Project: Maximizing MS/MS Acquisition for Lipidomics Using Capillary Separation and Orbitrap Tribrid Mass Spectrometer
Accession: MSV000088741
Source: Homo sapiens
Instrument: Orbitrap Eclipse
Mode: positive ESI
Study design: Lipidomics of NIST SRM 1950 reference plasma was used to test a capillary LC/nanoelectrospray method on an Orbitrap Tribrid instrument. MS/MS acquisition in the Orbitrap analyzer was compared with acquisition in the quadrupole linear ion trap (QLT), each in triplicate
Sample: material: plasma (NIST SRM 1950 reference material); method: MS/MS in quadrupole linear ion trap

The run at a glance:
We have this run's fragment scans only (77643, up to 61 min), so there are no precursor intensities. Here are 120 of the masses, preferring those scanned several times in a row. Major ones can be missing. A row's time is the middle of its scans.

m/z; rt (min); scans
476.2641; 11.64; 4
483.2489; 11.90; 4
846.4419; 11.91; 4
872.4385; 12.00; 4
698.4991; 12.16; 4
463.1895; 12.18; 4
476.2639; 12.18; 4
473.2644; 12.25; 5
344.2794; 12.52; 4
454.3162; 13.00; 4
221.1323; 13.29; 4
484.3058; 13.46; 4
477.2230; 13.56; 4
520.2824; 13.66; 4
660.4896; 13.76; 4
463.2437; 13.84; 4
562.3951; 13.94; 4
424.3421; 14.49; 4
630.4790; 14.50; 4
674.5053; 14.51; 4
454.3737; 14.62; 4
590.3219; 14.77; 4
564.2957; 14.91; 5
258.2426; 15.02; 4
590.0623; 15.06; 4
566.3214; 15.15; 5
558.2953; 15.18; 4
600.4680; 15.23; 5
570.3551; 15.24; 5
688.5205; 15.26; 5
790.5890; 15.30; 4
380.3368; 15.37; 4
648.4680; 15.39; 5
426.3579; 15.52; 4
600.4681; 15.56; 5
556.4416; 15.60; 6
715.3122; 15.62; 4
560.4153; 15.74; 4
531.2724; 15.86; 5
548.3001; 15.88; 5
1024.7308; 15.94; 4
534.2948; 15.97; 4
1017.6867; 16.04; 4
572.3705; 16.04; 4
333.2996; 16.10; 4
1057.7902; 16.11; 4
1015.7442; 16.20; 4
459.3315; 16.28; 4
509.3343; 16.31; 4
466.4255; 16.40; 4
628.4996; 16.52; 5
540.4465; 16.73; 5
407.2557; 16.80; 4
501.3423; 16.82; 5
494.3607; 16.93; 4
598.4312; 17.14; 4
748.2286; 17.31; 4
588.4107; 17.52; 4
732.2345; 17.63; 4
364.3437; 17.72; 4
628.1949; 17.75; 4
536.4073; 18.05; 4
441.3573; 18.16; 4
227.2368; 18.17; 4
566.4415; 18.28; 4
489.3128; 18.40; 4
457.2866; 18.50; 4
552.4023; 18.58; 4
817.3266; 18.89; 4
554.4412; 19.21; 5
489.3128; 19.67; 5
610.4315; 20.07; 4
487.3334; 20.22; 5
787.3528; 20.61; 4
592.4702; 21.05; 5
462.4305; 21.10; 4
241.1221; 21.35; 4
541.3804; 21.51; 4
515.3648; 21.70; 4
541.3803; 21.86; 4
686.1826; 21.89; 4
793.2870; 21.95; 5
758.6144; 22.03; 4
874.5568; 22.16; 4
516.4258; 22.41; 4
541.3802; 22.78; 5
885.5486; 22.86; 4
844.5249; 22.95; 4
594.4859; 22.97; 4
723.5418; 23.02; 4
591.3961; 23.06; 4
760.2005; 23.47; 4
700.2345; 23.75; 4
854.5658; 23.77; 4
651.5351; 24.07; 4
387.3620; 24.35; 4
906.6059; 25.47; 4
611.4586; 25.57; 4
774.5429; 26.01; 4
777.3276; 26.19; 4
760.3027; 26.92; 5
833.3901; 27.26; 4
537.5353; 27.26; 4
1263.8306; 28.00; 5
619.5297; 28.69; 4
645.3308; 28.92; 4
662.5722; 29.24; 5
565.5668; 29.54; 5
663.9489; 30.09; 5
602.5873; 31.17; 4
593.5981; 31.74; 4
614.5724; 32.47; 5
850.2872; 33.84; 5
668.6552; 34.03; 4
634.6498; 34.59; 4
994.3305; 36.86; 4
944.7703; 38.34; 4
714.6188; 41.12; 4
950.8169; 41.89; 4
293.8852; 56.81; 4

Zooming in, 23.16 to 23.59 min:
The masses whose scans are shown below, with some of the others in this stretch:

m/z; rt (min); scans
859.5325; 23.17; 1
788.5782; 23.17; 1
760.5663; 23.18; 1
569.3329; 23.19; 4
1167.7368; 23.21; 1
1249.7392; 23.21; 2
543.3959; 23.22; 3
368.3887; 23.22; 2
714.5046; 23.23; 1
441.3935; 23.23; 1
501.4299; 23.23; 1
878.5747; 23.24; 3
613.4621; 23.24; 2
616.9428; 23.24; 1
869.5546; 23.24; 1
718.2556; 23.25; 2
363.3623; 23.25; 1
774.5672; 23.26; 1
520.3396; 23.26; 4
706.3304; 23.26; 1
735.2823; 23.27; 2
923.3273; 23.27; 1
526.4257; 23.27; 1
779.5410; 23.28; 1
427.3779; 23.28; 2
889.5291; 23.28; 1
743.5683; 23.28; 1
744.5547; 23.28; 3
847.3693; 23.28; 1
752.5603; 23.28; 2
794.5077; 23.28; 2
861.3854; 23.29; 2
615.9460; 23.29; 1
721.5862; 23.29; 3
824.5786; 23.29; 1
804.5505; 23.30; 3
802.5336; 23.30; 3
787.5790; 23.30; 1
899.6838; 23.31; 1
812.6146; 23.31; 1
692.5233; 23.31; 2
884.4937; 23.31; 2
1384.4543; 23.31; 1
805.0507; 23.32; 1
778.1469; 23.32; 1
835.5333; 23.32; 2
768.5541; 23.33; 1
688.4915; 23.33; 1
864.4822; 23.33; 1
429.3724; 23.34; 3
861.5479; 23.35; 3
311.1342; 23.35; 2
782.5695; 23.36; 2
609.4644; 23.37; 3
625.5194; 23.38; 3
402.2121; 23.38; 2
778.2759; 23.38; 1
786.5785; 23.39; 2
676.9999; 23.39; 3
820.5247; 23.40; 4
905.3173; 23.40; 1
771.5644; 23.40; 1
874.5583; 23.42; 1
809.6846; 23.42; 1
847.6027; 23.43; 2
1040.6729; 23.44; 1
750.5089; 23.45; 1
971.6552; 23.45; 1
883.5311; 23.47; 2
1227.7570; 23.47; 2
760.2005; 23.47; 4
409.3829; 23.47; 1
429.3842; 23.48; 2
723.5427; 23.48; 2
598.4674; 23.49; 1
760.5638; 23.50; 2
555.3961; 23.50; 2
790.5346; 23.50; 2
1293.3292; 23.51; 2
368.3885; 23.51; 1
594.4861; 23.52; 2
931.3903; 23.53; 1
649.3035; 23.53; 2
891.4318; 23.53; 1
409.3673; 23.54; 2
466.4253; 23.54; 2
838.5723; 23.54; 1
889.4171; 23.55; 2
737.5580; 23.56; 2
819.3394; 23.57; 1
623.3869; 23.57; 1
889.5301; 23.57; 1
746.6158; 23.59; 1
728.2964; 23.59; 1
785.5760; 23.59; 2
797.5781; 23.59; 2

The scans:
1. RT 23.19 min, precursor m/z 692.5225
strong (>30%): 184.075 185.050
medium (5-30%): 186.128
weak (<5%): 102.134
Probably PC 29:0, C37H74NO8P, as [M+H]+.
Annotated peaks: m/z 184.075 C12H10NO+; m/z 186.128 C13H16N+

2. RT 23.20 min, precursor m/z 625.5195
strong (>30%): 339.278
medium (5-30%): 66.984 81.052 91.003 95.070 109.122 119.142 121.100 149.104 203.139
Composition C41H69O4+; not identified further. A better scan would help confirm this. Some main peaks are unassigned, so the spectrum may be mixed.

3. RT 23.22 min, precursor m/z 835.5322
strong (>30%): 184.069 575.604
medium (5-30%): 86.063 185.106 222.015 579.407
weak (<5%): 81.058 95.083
Best ion formula, uncertain: C48H76NaO10+.

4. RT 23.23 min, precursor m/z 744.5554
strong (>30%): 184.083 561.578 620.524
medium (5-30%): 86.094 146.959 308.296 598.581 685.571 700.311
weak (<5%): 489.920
Best ion formula, uncertain: C41H79NO8P+. A better scan would help confirm this.

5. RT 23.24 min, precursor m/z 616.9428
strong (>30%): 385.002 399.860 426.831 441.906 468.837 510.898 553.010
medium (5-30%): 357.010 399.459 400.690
Reads as inorganic or metal-containing ion.

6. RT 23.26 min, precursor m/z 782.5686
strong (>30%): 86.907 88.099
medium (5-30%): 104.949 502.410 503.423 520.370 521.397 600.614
Best ion formula, uncertain: C44H81NO8P+. Some main peaks are unassigned, so the spectrum may be mixed.

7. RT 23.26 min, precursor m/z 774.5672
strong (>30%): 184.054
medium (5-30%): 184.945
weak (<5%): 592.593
Best ion formula, uncertain: C42H81NO9P+. A better scan would help confirm this.

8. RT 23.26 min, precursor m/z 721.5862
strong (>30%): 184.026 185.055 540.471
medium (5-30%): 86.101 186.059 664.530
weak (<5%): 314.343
Best ion formula, uncertain: C39H82N2O7P+. A better scan would help confirm this.

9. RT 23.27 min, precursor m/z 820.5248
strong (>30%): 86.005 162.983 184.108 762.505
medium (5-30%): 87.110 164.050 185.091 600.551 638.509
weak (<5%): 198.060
Best ion formula, uncertain: C44H80KNO8P+. This ion alone may not settle the call.

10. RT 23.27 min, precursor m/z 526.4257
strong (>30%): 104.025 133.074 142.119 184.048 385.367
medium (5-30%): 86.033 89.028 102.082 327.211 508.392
Best ion formula, uncertain: C34H56NO3+.

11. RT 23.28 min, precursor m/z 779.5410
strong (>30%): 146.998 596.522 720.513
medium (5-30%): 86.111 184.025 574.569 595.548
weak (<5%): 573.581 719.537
Best ion formula, uncertain: C44H77NO8P+. What was isolated is the M+1 isotope of that ion.

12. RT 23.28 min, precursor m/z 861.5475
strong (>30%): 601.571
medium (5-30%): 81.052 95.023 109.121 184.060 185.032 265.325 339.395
Probably PI 36:3, C45H81O13P, as [M+H]+. A better scan would help confirm this.
Annotated peaks: m/z 601.571 C44H73+

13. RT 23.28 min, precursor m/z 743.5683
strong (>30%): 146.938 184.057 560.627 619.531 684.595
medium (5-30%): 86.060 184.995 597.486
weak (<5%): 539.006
Best ion formula, uncertain: C39H81N2NaO7P+. This ion alone may not settle the call.

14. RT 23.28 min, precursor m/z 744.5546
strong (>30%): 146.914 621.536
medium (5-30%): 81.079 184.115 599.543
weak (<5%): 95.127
Best ion formula, uncertain: C41H79NO8P+. A better scan would help confirm this.

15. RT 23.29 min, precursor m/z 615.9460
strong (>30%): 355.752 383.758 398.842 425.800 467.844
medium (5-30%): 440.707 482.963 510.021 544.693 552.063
Reads as inorganic or metal-containing ion.

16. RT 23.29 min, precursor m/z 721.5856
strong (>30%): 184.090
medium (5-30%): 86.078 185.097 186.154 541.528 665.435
Best ion formula, uncertain: C39H82N2O7P+. A better scan would help confirm this.

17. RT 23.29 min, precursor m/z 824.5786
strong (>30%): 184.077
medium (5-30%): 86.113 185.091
Best ion formula, uncertain: C46H83NO9P+.

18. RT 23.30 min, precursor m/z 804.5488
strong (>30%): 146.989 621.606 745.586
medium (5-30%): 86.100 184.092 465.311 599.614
Composition C44H80NNaO8P+; not identified further. A better scan would help confirm this.

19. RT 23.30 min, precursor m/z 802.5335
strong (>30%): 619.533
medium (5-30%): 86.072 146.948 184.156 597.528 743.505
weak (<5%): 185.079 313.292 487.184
Likely formula C44H78NO8P ([M+Na]+, ion C44H78NNaO8P+). Class: Glycerophospholipids. A better scan would help confirm this.
Annotated peaks: m/z 146.948 C3O5P+

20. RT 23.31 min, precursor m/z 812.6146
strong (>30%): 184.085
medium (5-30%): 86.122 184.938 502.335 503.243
Best ion formula, uncertain: C44H88NNaO8P+. Class: Glycerophospholipids.

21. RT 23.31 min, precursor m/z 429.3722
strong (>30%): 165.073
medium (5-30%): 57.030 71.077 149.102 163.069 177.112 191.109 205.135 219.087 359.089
Composition C29H49O2+; not identified further. A better scan would help confirm this. Some main peaks are unassigned, so the spectrum may be mixed.

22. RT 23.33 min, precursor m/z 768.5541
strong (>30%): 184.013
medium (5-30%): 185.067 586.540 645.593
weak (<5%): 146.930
Likely formula C43H78NO8P ([M+H]+, ion C43H79NO8P+).
Annotated peaks: m/z 185.067 C8H11NO4+•; m/z 586.540 C35H72NO5+

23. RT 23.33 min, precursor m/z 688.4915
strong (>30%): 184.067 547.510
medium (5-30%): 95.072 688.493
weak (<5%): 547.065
Best ion formula, uncertain: C37H71NO8P+.

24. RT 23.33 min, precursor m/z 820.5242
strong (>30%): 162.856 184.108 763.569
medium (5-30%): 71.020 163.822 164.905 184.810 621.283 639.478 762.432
Best ion formula, uncertain: C44H80KNO8P+. This ion alone may not settle the call. Some main peaks are unassigned, so the spectrum may be mixed.

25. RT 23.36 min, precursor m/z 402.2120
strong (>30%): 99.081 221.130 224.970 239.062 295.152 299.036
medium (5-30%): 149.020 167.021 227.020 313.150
Reads as siloxane background ion. A better scan would help confirm this.

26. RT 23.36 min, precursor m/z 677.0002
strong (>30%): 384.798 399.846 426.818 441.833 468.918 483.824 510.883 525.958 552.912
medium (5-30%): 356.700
Reads as inorganic or metal-containing ion.

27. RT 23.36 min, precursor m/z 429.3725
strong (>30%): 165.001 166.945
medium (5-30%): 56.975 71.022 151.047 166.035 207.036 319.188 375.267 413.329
Composition C29H49O2+; not identified further. A better scan would help confirm this. Some main peaks are unassigned, so the spectrum may be mixed.

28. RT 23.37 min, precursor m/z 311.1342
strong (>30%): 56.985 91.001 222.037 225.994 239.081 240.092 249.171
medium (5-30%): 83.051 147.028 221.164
Reads as siloxane background ion. A better scan would help confirm this.

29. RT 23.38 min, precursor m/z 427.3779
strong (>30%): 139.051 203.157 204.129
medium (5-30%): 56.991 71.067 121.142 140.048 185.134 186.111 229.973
Composition C26H51O4+; not identified further. A better scan would help confirm this. Some main peaks are unassigned, so the spectrum may be mixed.

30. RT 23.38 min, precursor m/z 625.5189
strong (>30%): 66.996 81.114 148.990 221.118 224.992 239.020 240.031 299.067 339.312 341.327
Composition C41H69O4+; not identified further. A better scan would help confirm this. Some main peaks are unassigned, so the spectrum may be mixed.

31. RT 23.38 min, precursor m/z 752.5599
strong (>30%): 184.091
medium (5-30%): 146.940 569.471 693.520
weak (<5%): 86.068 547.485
Best ion formula, uncertain: C43H79NO7P+. A better scan would help confirm this. Some main peaks are unassigned, so the spectrum may be mixed.

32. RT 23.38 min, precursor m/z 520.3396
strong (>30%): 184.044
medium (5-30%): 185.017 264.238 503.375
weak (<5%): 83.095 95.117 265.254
Best ion formula, uncertain: C26H51NO7P+. A better scan would help confirm this.

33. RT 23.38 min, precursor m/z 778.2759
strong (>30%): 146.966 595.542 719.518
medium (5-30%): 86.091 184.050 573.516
Best ion formula, uncertain: C33H48NO20+. This ion alone may not settle the call. Some main peaks are unassigned, so the spectrum may be mixed.

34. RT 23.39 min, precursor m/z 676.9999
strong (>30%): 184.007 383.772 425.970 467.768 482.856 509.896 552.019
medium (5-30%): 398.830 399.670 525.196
Reads as inorganic or metal-containing ion.

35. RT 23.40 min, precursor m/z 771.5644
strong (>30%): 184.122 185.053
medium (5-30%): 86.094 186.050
Best ion formula, uncertain: C42H80N2O8P+.

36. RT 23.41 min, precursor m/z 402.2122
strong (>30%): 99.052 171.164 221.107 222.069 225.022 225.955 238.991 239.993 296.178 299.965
Reads as siloxane background ion. A better scan would help confirm this.

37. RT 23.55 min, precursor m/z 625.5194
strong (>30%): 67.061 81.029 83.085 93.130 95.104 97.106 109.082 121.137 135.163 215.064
Best ion formula, uncertain: C41H69O4+. A better scan would help confirm this. Some main peaks are unassigned, so the spectrum may be mixed.

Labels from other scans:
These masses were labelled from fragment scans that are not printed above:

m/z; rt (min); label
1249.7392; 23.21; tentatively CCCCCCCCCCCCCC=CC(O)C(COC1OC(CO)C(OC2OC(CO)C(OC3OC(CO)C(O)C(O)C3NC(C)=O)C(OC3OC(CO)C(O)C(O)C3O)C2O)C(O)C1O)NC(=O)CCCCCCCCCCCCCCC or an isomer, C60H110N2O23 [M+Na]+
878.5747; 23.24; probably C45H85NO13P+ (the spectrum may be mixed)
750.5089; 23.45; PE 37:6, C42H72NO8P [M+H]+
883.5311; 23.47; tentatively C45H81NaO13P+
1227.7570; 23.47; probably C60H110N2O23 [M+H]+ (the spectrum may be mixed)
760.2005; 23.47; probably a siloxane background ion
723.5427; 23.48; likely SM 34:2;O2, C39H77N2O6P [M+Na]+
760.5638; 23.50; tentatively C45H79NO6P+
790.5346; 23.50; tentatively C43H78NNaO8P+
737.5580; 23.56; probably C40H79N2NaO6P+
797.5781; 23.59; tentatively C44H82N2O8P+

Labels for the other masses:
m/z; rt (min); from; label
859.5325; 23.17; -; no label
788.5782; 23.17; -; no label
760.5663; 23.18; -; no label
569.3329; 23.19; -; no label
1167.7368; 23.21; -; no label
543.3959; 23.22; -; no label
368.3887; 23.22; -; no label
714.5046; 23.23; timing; probably [M+Na]+ of the molecule that gives 692.5233 (likely PC 29:0)
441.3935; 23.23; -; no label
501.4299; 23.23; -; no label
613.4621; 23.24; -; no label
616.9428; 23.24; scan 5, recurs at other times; probably an inorganic or metal-containing ion (perhaps background, or a peak's tail)
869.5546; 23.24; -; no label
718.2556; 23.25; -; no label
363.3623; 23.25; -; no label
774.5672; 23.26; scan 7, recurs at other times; tentatively C42H81NO9P+ (perhaps background, or a peak's tail)
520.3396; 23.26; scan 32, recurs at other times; tentatively C26H51NO7P+ (perhaps background, or a peak's tail)
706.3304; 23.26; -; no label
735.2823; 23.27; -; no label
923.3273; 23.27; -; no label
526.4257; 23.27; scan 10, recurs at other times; tentatively C34H56NO3+ (perhaps background, or a peak's tail)
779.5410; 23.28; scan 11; perhaps an isotope peak of C44H77NO8P+
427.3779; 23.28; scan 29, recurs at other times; probably C26H51O4+ (the spectrum may be mixed) (perhaps background, or a peak's tail)
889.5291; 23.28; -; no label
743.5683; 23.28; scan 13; tentatively C39H81N2NaO7P+
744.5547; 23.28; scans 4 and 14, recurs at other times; tentatively C41H79NO8P+ (perhaps background, or a peak's tail)
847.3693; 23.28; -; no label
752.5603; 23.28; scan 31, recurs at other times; tentatively C43H79NO7P+ (the spectrum may be mixed) (perhaps background, or a peak's tail)
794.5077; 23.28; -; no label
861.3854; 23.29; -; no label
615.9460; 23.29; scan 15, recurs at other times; probably an inorganic or metal-containing ion (perhaps background, or a peak's tail)
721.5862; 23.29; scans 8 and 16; tentatively C39H82N2O7P+
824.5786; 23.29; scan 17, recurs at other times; tentatively C46H83NO9P+ (perhaps background, or a peak's tail)
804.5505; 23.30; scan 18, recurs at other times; probably C44H80NNaO8P+ (perhaps background, or a peak's tail)
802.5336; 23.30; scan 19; probably C44H78NO8P [M+Na]+
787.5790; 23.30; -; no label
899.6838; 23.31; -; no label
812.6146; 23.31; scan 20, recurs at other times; tentatively C44H88NNaO8P+ (perhaps background, or a peak's tail)
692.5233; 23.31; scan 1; likely PC 29:0, C37H74NO8P [M+H]+
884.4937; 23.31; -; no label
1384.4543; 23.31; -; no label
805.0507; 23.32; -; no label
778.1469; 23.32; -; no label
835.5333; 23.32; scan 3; tentatively C48H76NaO10+
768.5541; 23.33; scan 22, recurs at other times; probably C43H78NO8P [M+H]+ (perhaps background, or a peak's tail)
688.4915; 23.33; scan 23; tentatively C37H71NO8P+
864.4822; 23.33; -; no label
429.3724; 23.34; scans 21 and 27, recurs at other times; probably C29H49O2+ (the spectrum may be mixed) (perhaps background, or a peak's tail)
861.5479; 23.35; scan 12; likely PI 36:3, C45H81O13P [M+H]+
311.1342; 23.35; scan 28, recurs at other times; probably a siloxane background ion (perhaps background, or a peak's tail)
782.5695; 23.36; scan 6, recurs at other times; tentatively C44H81NO8P+ (the spectrum may be mixed) (perhaps background, or a peak's tail)
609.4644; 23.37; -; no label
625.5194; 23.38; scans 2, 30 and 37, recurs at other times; probably C41H69O4+ (the spectrum may be mixed) (perhaps background, or a peak's tail)
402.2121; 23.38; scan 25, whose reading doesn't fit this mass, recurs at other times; no label (perhaps background, or a peak's tail)
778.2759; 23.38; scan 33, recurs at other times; tentatively C33H48NO20+ (the spectrum may be mixed) (perhaps background, or a peak's tail)
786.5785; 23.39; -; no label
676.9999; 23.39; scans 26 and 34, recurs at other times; probably an inorganic or metal-containing ion (perhaps background, or a peak's tail)
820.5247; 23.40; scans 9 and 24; tentatively C44H80KNO8P+
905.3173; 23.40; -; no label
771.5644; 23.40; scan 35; tentatively C42H80N2O8P+
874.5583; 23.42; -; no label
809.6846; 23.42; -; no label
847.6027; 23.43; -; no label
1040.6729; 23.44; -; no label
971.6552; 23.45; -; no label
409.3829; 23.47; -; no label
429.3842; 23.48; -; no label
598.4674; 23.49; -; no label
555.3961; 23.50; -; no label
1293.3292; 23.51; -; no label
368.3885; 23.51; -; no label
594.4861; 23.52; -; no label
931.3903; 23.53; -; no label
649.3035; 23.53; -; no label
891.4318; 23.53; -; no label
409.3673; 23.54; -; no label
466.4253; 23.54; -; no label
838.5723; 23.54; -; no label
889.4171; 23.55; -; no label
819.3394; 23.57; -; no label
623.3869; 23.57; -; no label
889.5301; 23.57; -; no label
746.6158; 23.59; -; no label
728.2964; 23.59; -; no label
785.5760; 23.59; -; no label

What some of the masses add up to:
- At 23.31 min, 2 masses probably come from one molecule, likely PC 29:0 (C37H74NO8P): 692.5233 [M+H]+ and 714.5046 [M+Na]+.